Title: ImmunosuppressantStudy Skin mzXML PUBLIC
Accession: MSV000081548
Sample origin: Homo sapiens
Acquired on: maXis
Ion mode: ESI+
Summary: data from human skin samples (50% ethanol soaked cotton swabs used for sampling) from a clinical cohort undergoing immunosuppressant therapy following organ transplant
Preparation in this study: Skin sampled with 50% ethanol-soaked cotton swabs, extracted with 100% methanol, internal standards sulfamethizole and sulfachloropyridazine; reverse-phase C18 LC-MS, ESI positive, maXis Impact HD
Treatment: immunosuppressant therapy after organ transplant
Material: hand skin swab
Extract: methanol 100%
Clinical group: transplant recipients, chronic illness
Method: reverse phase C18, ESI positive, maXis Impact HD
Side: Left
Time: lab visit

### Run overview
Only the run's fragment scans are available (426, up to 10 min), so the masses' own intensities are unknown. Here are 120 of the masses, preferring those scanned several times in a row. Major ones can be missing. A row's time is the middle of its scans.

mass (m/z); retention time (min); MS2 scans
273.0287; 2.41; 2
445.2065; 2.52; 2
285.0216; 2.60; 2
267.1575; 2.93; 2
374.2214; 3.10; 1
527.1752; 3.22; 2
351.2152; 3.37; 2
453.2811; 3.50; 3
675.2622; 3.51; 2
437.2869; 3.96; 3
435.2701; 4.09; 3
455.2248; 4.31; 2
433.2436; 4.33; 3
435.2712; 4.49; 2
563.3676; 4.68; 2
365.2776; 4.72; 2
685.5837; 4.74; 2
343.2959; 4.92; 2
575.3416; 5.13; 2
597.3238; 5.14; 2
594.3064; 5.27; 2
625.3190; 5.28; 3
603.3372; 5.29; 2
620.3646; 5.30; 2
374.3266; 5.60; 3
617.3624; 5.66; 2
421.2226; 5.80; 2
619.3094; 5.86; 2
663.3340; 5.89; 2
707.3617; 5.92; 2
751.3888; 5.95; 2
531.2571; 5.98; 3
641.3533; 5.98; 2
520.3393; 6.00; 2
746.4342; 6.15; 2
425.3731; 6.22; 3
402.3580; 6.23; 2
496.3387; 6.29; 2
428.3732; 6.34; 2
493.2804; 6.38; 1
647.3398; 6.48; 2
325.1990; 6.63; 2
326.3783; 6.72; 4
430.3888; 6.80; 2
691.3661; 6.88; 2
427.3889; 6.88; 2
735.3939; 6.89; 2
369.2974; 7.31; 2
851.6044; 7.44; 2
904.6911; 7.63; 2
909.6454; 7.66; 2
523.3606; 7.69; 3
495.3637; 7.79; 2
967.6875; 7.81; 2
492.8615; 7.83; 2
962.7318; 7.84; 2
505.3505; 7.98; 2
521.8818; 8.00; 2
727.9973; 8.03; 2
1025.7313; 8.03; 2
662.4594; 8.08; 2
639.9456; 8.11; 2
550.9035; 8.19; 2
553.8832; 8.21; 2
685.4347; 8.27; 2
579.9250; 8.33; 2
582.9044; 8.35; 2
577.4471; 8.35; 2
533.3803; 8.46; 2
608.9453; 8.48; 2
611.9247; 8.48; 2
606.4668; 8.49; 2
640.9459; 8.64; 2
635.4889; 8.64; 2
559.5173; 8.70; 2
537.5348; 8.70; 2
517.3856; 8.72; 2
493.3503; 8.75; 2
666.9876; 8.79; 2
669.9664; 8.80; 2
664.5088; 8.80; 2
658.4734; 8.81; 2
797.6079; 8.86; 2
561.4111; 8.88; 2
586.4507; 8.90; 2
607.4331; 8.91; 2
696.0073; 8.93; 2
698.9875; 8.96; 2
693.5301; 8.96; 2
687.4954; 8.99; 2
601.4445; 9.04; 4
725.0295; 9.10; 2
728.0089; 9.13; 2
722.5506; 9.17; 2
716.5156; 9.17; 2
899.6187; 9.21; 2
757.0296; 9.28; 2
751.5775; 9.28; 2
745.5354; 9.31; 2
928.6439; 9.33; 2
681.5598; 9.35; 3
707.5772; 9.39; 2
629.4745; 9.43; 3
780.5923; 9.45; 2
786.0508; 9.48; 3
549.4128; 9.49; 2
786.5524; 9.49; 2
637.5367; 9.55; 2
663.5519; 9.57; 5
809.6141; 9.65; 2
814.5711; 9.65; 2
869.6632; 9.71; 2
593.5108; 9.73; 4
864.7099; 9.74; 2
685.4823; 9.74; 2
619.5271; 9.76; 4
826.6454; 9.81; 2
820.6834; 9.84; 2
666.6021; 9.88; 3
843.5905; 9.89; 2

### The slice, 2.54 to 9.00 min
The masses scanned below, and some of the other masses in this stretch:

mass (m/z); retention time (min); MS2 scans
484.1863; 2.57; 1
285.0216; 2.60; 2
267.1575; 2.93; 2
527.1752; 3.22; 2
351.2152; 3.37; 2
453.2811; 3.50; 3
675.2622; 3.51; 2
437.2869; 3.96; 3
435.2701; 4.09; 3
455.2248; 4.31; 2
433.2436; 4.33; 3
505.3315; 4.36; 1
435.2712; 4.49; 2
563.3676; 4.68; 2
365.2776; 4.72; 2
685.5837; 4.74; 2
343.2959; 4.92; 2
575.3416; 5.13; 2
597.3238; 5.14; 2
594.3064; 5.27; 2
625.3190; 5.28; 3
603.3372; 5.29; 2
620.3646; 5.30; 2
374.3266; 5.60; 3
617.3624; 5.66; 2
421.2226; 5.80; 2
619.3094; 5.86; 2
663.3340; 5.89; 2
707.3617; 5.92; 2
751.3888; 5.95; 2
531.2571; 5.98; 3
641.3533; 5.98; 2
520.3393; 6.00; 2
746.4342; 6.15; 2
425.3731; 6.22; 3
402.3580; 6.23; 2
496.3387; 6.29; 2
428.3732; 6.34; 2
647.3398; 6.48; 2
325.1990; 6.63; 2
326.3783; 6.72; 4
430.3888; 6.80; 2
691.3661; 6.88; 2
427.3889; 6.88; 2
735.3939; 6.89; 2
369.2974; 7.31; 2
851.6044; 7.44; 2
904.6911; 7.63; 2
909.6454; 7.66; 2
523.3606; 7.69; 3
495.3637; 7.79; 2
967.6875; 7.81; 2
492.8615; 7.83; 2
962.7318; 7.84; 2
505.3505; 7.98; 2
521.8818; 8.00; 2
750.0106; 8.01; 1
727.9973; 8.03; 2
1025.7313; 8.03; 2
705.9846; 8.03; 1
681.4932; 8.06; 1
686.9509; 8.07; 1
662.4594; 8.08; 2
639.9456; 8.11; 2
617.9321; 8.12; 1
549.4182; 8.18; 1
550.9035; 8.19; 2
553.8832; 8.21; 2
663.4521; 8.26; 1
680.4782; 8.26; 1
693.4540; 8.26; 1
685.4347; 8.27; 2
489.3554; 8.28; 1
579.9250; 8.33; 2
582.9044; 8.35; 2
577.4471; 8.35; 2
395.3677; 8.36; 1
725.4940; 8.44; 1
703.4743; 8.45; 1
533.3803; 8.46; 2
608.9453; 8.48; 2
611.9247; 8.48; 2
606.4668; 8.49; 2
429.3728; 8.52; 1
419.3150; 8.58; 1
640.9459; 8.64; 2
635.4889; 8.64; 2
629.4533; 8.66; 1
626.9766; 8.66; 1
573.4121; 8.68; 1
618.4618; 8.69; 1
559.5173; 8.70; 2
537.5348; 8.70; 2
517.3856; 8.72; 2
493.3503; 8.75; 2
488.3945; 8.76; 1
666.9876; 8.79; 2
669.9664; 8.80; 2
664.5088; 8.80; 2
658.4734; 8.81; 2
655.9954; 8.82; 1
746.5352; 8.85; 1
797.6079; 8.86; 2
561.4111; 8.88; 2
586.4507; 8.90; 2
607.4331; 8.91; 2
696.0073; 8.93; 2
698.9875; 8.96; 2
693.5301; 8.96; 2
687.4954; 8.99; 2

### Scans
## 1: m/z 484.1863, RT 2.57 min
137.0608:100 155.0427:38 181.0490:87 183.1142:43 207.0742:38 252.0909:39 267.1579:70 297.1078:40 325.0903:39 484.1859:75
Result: Small ions: 137.0608 C8H9O2+.

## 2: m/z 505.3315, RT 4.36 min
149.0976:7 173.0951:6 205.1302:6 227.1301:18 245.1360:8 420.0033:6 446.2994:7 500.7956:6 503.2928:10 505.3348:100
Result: Unassigned.

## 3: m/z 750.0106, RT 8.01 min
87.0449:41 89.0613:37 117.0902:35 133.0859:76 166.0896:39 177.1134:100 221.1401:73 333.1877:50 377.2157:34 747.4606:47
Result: Small ions: 87.0449 C4H7O2+.

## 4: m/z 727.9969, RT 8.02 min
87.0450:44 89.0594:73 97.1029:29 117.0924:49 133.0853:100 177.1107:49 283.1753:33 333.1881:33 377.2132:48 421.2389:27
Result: Small ions: 89.0594 C4H9O2+, 87.0450 C4H7O2+.

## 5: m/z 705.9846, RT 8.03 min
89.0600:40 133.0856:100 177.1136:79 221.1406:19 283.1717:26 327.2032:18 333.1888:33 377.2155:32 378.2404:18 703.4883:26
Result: Small ions: 89.0600 C4H9O2+.

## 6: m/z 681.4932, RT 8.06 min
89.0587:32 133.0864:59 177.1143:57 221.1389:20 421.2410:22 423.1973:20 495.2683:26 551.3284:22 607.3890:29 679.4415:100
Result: Small ions: 133.0864 C6H13O3+.

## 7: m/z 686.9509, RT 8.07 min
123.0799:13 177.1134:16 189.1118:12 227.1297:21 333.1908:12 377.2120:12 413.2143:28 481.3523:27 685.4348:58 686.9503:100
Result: Unassigned.

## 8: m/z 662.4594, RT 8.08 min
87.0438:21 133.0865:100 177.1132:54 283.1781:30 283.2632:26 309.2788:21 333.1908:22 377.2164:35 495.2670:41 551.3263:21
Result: Small ions: 133.0865 C6H13O3+, 87.0438 C4H7O2+.

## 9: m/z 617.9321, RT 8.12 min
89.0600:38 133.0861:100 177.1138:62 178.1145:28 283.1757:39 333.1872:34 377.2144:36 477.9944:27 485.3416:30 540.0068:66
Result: Small ions: 89.0600 C4H9O2+.

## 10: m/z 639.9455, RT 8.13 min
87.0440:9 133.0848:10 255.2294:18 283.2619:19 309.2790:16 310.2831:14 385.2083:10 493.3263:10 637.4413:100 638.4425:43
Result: Small ions: 87.0440 C4H7O2+.

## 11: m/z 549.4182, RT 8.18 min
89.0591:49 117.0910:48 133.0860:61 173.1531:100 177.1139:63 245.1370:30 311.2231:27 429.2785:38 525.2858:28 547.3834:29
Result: Best ion formula, uncertain: C33H57O6+. A better scan would help confirm this.
Assigned peaks:
117.0910 C6H13O2+
173.1531 C10H21O2+
245.1370 C12H21O5+
311.2231 C18H31O4+

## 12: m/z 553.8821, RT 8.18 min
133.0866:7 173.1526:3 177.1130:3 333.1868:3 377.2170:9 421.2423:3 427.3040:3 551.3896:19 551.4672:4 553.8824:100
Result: Small ions: 133.0866 C6H13O3+.

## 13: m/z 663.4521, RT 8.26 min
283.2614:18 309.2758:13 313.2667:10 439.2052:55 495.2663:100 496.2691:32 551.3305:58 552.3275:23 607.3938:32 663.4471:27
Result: [M+H]+ of C42H63O4P, probably Tris(2,4-di-tert-butylphenyl)phosphate, CC(C)(C)c1ccc(OP(=O)(Oc2ccc(C(C)(C)C)cc2C(C)(C)C)Oc2ccc(C(C)(C)C)cc2C(C)(C)C)c(C(C)(C)C)c1.
Structure candidates for C42H63O4P [M+H]+, most likely first:
80% Tris(2,4-di-tert-butylphenyl)phosphate, CC(C)(C)c1ccc(OP(=O)(Oc2ccc(C(C)(C)C)cc2C(C)(C)C)Oc2ccc(C(C)(C)C)cc2C(C)(C)C)c(C(C)(C)C)c1
20% something else
Assigned peaks:
439.2052 C26H32O4P+
495.2663 C30H40O4P+
551.3305 C34H48O4P+
607.3938 C38H56O4P+ loss of C4H8
663.4471 C42H64O4P+ (precursor)

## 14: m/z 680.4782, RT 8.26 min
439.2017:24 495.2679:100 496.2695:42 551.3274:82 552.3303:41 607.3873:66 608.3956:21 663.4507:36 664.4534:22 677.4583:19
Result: Comes out with scan 13, and the two masses fit one molecule, C42H63O4P, as [M+H]+ there and [M+NH4]+ here. That would make the ion C42H67NO4P+.
Assigned peaks:
439.2017 C26H32O4P+
495.2679 C30H40O4P+
551.3274 C34H48O4P+
607.3873 C38H56O4P+ loss of C4H11N
608.3956 C38H57O4P+•
663.4507 C42H64O4P+ loss of NH3
664.4534 C41H63NO4P+ loss of CH4

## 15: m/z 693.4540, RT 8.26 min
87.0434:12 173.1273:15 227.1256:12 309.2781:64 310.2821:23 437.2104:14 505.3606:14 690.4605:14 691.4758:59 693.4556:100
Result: Best ion formula, uncertain: C37H66NaO10+. A better scan would help confirm this.

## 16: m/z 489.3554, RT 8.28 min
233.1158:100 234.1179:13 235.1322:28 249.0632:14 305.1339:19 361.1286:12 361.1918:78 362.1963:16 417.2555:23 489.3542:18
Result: Best ion formula, uncertain: C28H50NaO5+. Some main peaks are unassigned, so the spectrum may be mixed.

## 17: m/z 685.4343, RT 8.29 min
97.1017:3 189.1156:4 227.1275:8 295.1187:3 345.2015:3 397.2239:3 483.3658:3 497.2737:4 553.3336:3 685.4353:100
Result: Comes out with scan 13, and together they fit one molecule, C42H63O4P, as [M+H]+ there and [M+Na]+ here. So this ion is probably C42H63NaO4P+.

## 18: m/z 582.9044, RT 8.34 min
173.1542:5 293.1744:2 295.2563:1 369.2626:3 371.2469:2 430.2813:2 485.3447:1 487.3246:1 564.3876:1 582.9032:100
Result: Small ions: 173.1542 C10H21O2+.

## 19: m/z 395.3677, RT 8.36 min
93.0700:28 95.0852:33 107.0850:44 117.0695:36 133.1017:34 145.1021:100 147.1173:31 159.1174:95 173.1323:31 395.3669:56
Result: Likely formula C29H50O2 ([M+H-2H2O]+, ion C29H47+). Likely class: Steroids and steroid derivatives. A better scan would help confirm this.
Structure candidates for C29H50O2 [M+H-2H2O]+, most likely first:
15% Ikshusterol, CCC(CCC(C)C1CCC2C3C(O)C=C4CC(O)CCC4(C)C3CCC12C)C(C)C
3% CC(C)C(C)CCC(C)C1(C)CCC2C3C(O)C=C4CC(O)CCC4(C)C3CCC21C
82% something else
Assigned peaks:
93.0700 C7H9+
95.0852 C7H11+
107.0850 C8H11+
117.0695 C9H9+
133.1017 C10H13+
145.1021 C11H13+
147.1173 C11H15+
159.1174 C12H15+
173.1323 C13H17+
395.3669 C29H47+ (precursor)

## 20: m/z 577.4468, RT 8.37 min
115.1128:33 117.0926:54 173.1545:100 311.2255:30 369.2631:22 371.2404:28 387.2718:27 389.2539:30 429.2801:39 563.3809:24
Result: Best ion formula, uncertain: C35H61O6+. A better scan would help confirm this. Some main peaks are unassigned, so the spectrum may be mixed.

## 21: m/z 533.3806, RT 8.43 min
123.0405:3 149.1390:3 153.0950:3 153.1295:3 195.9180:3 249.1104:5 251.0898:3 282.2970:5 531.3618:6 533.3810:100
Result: Composition C30H54NaO6+; not identified further. This ion alone may not settle the call.

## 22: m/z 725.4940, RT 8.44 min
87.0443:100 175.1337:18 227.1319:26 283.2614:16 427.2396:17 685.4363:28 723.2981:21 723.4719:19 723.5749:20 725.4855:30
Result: Small ions: 87.0443 C4H7O2+.

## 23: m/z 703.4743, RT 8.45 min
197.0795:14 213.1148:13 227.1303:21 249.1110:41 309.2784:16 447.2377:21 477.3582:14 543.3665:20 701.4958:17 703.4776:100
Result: No annotation.

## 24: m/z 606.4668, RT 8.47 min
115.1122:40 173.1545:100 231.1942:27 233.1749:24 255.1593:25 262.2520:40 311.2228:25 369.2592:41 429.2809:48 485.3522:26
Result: Small ions: 173.1545 C10H21O2+, 115.1122 C7H15O+.

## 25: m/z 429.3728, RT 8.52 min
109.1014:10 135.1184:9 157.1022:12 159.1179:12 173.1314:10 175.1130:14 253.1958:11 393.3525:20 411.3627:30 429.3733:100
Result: Likely formula C29H48O2 ([M+H]+, ion C29H49O2+).
Structure candidates for C29H48O2 [M+H]+, most likely first:
24% CCC(CCC(C)C1CCC2C3C(=O)C=C4CC(O)CCC4(C)C3CCC12C)C(C)C
10% 6alpha-hydroxystigmast-4-en-3-one, CCC(CCC(C)C1CCC2C3CC(O)C4=CC(=O)CCC4(C)C3CCC12C)C(C)C
5% CCC(CCC(C)C1CCC2C3C(C=O)=C4CC(O)CCC4(C)C3CCC12C)C(C)C
61% something else
Assigned peaks:
109.1014 C8H13+
157.1022 C12H13+
159.1179 C12H15+
393.3525 C29H45+ loss of 2 H2O
411.3627 C29H47O+ loss of H2O
429.3733 C29H49O2+ (precursor)

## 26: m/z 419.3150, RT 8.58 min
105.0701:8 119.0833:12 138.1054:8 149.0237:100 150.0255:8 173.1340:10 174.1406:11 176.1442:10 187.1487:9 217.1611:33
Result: Likely formula C26H42O4 ([M+H]+, ion C26H43O4+). A better scan would help confirm this.
Assigned peaks:
105.0701 C8H9+
149.0237 C8H5O3+
174.1406 C13H18+•
187.1487 C14H19+

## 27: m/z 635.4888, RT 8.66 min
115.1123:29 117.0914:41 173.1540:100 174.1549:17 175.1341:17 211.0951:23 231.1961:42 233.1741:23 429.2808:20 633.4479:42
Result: Best ion formula, uncertain: C38H67O7+. A better scan would help confirm this.
Assigned peaks:
115.1123 C7H15O+
117.0914 C6H13O2+
173.1540 C10H21O2+
231.1961 C13H27O3+
233.1741 C12H25O4+

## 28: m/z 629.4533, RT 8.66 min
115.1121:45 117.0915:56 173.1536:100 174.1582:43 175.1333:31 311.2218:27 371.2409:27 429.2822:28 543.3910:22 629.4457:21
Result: Small ions: 117.0915 C6H13O2+, 115.1121 C7H15O+.

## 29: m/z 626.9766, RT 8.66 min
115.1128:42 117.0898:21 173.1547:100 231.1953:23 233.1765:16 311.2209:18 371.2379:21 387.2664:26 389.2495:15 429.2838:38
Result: Small ions: 173.1547 C10H21O2+, 115.1128 C7H15O+.

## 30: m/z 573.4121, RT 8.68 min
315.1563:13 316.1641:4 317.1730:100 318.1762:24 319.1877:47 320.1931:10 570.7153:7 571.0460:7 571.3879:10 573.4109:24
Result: Likely formula C33H58O6 ([M+Na]+, ion C33H58NaO6+).
Assigned peaks:
315.1563 C17H24NaO4+
317.1730 C17H26NaO4+
319.1877 C17H28NaO4+
573.4109 C33H58NaO6+ (precursor)

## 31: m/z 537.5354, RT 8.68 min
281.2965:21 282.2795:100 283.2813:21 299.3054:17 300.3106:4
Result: Tentatively N-[2-(hexadecanoylamino)ethyl]hexadecanamide, CCCCCCCCCCCCCCCC(=O)NCCNC(=O)CCCCCCCCCCCCCCC or a related isomer (C34H68N2O2, [M+H]+). Likely class: Fatty Acyls.
Assigned peaks:
281.2965 C18H37N2+
282.2795 C18H36NO+
299.3054 C18H39N2O+

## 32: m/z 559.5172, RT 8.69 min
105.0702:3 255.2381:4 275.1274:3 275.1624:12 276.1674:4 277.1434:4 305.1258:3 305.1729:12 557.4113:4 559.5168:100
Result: Appears at about the same time as scan 31, and the two masses fit one molecule, C34H68N2O2, as [M+H]+ there and [M+Na]+ here. The ion is then C34H68N2NaO2+.

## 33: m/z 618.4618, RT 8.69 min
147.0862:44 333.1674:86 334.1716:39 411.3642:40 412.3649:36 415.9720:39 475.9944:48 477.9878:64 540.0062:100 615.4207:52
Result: Unassigned.

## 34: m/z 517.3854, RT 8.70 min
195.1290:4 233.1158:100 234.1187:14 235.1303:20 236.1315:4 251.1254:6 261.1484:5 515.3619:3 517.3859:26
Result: Likely formula C30H54O5 ([M+Na]+, ion C30H54NaO5+).
Assigned peaks:
235.1303 C12H20NaO3+
251.1254 C12H20NaO4+
261.1484 C16H21O3+
517.3859 C30H54NaO5+ (precursor)

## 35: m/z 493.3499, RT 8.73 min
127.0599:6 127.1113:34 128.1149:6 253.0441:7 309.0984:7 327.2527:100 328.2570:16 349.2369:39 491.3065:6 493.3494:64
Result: Best ion formula, uncertain: C27H50NaO6+.
Assigned peaks:
127.1113 C8H15O+
349.2369 C19H34NaO4+
493.3494 C27H50NaO6+ (precursor)

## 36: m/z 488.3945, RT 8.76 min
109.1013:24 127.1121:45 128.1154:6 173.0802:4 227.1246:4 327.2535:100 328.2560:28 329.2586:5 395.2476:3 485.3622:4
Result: Best ion formula, uncertain: C27H54NO6+.
Assigned peaks:
109.1013 C8H13+
127.1121 C8H15O+
327.2535 C19H35O4+

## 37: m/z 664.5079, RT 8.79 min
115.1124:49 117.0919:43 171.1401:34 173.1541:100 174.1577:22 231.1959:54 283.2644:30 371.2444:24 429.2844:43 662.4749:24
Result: Small ions: 173.1541 C10H21O2+, 117.0919 C6H13O2+, 115.1124 C7H15O+.

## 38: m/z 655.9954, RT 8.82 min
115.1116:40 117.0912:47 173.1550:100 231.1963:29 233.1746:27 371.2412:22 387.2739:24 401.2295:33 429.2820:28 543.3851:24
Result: Unassigned.

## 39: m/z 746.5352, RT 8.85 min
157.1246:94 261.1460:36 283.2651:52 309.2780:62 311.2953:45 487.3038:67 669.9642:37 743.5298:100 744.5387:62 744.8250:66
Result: No confident match or formula.

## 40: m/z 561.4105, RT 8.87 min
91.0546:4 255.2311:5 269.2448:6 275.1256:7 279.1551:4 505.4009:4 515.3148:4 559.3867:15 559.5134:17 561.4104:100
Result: Best ion formula, uncertain: C32H58NaO6+. This ion alone may not settle the call.

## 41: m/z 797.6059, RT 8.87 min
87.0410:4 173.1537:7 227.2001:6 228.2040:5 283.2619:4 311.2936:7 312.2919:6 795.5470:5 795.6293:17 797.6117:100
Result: Best ion formula, uncertain: C44H86NaO10+. This ion alone may not settle the call.

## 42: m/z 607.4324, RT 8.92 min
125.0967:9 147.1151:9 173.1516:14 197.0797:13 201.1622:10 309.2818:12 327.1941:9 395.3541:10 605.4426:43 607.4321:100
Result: Best ion formula, uncertain: C37H60NaO5+. This ion alone may not settle the call.

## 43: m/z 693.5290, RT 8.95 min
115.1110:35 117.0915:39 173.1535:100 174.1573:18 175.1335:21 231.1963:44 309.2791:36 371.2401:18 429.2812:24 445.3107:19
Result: Small ions: 117.0915 C6H13O2+.

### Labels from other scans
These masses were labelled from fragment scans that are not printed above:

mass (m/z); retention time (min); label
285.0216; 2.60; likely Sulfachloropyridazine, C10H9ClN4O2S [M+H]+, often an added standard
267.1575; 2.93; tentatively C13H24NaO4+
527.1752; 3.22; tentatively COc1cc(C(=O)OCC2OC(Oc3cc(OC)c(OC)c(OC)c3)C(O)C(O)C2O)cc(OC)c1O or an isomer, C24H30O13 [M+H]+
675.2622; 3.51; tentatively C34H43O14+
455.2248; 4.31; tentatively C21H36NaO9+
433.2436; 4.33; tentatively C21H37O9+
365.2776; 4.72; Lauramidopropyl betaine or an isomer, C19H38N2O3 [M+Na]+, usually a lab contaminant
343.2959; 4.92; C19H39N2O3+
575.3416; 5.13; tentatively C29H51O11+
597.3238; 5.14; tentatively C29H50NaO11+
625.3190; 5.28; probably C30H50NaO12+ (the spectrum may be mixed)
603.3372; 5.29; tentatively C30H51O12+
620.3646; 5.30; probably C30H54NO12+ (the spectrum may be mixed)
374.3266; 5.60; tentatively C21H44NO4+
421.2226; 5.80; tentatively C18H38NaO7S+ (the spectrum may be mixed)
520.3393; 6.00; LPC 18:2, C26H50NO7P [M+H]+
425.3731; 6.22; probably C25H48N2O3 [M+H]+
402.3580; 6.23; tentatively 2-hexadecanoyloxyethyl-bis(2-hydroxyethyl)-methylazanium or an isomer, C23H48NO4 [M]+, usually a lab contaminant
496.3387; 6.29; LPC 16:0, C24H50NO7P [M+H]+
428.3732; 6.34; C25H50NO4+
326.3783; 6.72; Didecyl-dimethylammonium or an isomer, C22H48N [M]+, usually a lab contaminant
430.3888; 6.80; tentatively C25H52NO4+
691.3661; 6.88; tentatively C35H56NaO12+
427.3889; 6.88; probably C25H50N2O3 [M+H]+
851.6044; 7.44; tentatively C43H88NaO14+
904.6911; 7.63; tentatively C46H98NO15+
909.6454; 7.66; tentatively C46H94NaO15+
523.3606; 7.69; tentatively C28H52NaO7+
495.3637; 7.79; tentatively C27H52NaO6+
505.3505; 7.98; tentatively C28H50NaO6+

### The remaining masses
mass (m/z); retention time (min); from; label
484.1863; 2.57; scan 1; not assigned
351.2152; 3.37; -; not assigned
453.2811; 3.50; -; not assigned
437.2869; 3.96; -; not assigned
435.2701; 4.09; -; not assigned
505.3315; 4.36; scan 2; not assigned
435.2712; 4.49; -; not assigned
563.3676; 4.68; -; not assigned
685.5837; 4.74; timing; probably [2M+H]+ of the molecule that gives 365.2776 (Lauramidopropyl betaine or an isomer), usually a lab contaminant
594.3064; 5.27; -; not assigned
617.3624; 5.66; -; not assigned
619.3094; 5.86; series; probably an ethoxylated polymer, one of a series 44.026 Da apart in neutral mass
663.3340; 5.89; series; probably an ethoxylated polymer, one of a series 44.026 Da apart in neutral mass
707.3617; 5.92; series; probably an ethoxylated polymer, one of a series 44.026 Da apart in neutral mass
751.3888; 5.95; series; probably an ethoxylated polymer, one of a series 44.026 Da apart in neutral mass
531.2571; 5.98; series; probably an ethoxylated polymer, one of a series 44.026 Da apart in neutral mass
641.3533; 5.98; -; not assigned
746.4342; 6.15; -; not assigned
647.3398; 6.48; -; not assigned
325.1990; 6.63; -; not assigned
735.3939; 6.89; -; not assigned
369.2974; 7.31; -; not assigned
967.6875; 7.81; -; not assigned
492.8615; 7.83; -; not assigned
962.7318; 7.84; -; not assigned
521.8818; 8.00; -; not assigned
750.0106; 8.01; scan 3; not assigned
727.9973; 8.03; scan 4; not assigned
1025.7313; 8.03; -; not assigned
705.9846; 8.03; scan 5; not assigned
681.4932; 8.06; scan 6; not assigned
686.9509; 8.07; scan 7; not assigned
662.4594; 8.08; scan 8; not assigned
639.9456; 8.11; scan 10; not assigned
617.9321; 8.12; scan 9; not assigned
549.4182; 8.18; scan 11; tentatively C33H57O6+
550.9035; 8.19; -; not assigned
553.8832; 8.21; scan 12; not assigned
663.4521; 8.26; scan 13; likely Tris(2,4-di-tert-butylphenyl)phosphate, C42H63O4P [M+H]+, usually a lab contaminant
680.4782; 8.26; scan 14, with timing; probably [M+NH4]+ of the molecule that gives 663.4521 (likely Tris(2,4-di-tert-butylphenyl)phosphate), usually a lab contaminant
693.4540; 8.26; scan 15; tentatively C37H66NaO10+
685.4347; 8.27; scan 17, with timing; probably [M+Na]+ of the molecule that gives 663.4521 (likely Tris(2,4-di-tert-butylphenyl)phosphate), usually a lab contaminant
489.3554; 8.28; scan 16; tentatively C28H50NaO5+ (the spectrum may be mixed)
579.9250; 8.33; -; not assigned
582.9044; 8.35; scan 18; not assigned
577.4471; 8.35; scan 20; tentatively C35H61O6+ (the spectrum may be mixed)
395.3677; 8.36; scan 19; probably C29H50O2 [M+H-2H2O]+
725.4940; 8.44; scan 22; not assigned
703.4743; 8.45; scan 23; not assigned
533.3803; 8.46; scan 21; probably C30H54NaO6+
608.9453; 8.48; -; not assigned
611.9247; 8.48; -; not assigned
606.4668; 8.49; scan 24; not assigned
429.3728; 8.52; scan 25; probably C29H48O2 [M+H]+
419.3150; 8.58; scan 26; probably C26H42O4 [M+H]+
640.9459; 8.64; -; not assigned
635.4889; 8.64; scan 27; tentatively C38H67O7+
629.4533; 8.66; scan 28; not assigned
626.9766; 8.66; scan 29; not assigned
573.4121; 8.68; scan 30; probably C33H58O6 [M+Na]+
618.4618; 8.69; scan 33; not assigned
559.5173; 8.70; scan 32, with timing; probably [M+Na]+ of the molecule that gives 537.5348 (tentatively N-[2-(hexadecanoylamino)ethyl]hexadecanamide or an isomer), usually a lab contaminant
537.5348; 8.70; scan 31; tentatively N-[2-(hexadecanoylamino)ethyl]hexadecanamide or an isomer, C34H68N2O2 [M+H]+, usually a lab contaminant
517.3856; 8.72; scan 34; probably C30H54O5 [M+Na]+
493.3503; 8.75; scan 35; tentatively C27H50NaO6+
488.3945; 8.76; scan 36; tentatively C27H54NO6+
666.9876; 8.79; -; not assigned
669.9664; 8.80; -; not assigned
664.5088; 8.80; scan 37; not assigned
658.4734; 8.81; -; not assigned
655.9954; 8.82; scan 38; not assigned
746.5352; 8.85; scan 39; not assigned
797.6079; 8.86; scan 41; tentatively C44H86NaO10+
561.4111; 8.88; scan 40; tentatively C32H58NaO6+
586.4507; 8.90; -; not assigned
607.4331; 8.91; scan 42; tentatively C37H60NaO5+
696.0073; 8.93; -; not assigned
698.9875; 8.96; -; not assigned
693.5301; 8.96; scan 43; not assigned
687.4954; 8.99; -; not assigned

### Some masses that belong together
- At 4.72 min, 2 masses probably come from one molecule, Lauramidopropyl betaine or an isomer (C19H38N2O3), usually a lab contaminant: 365.2776 [M+Na]+ and 685.5837 [2M+H]+.
- At 8.26 min, 3 masses probably come from one molecule, likely Tris(2,4-di-tert-butylphenyl)phosphate (C42H63O4P), usually a lab contaminant: 663.4521 [M+H]+, 685.4347 [M+Na]+ and 680.4782 [M+NH4]+.
- At 8.70 min, 2 masses probably come from one molecule, tentatively N-[2-(hexadecanoylamino)ethyl]hexadecanamide or an isomer (C34H68N2O2), usually a lab contaminant: 537.5348 [M+H]+ and 559.5173 [M+Na]+.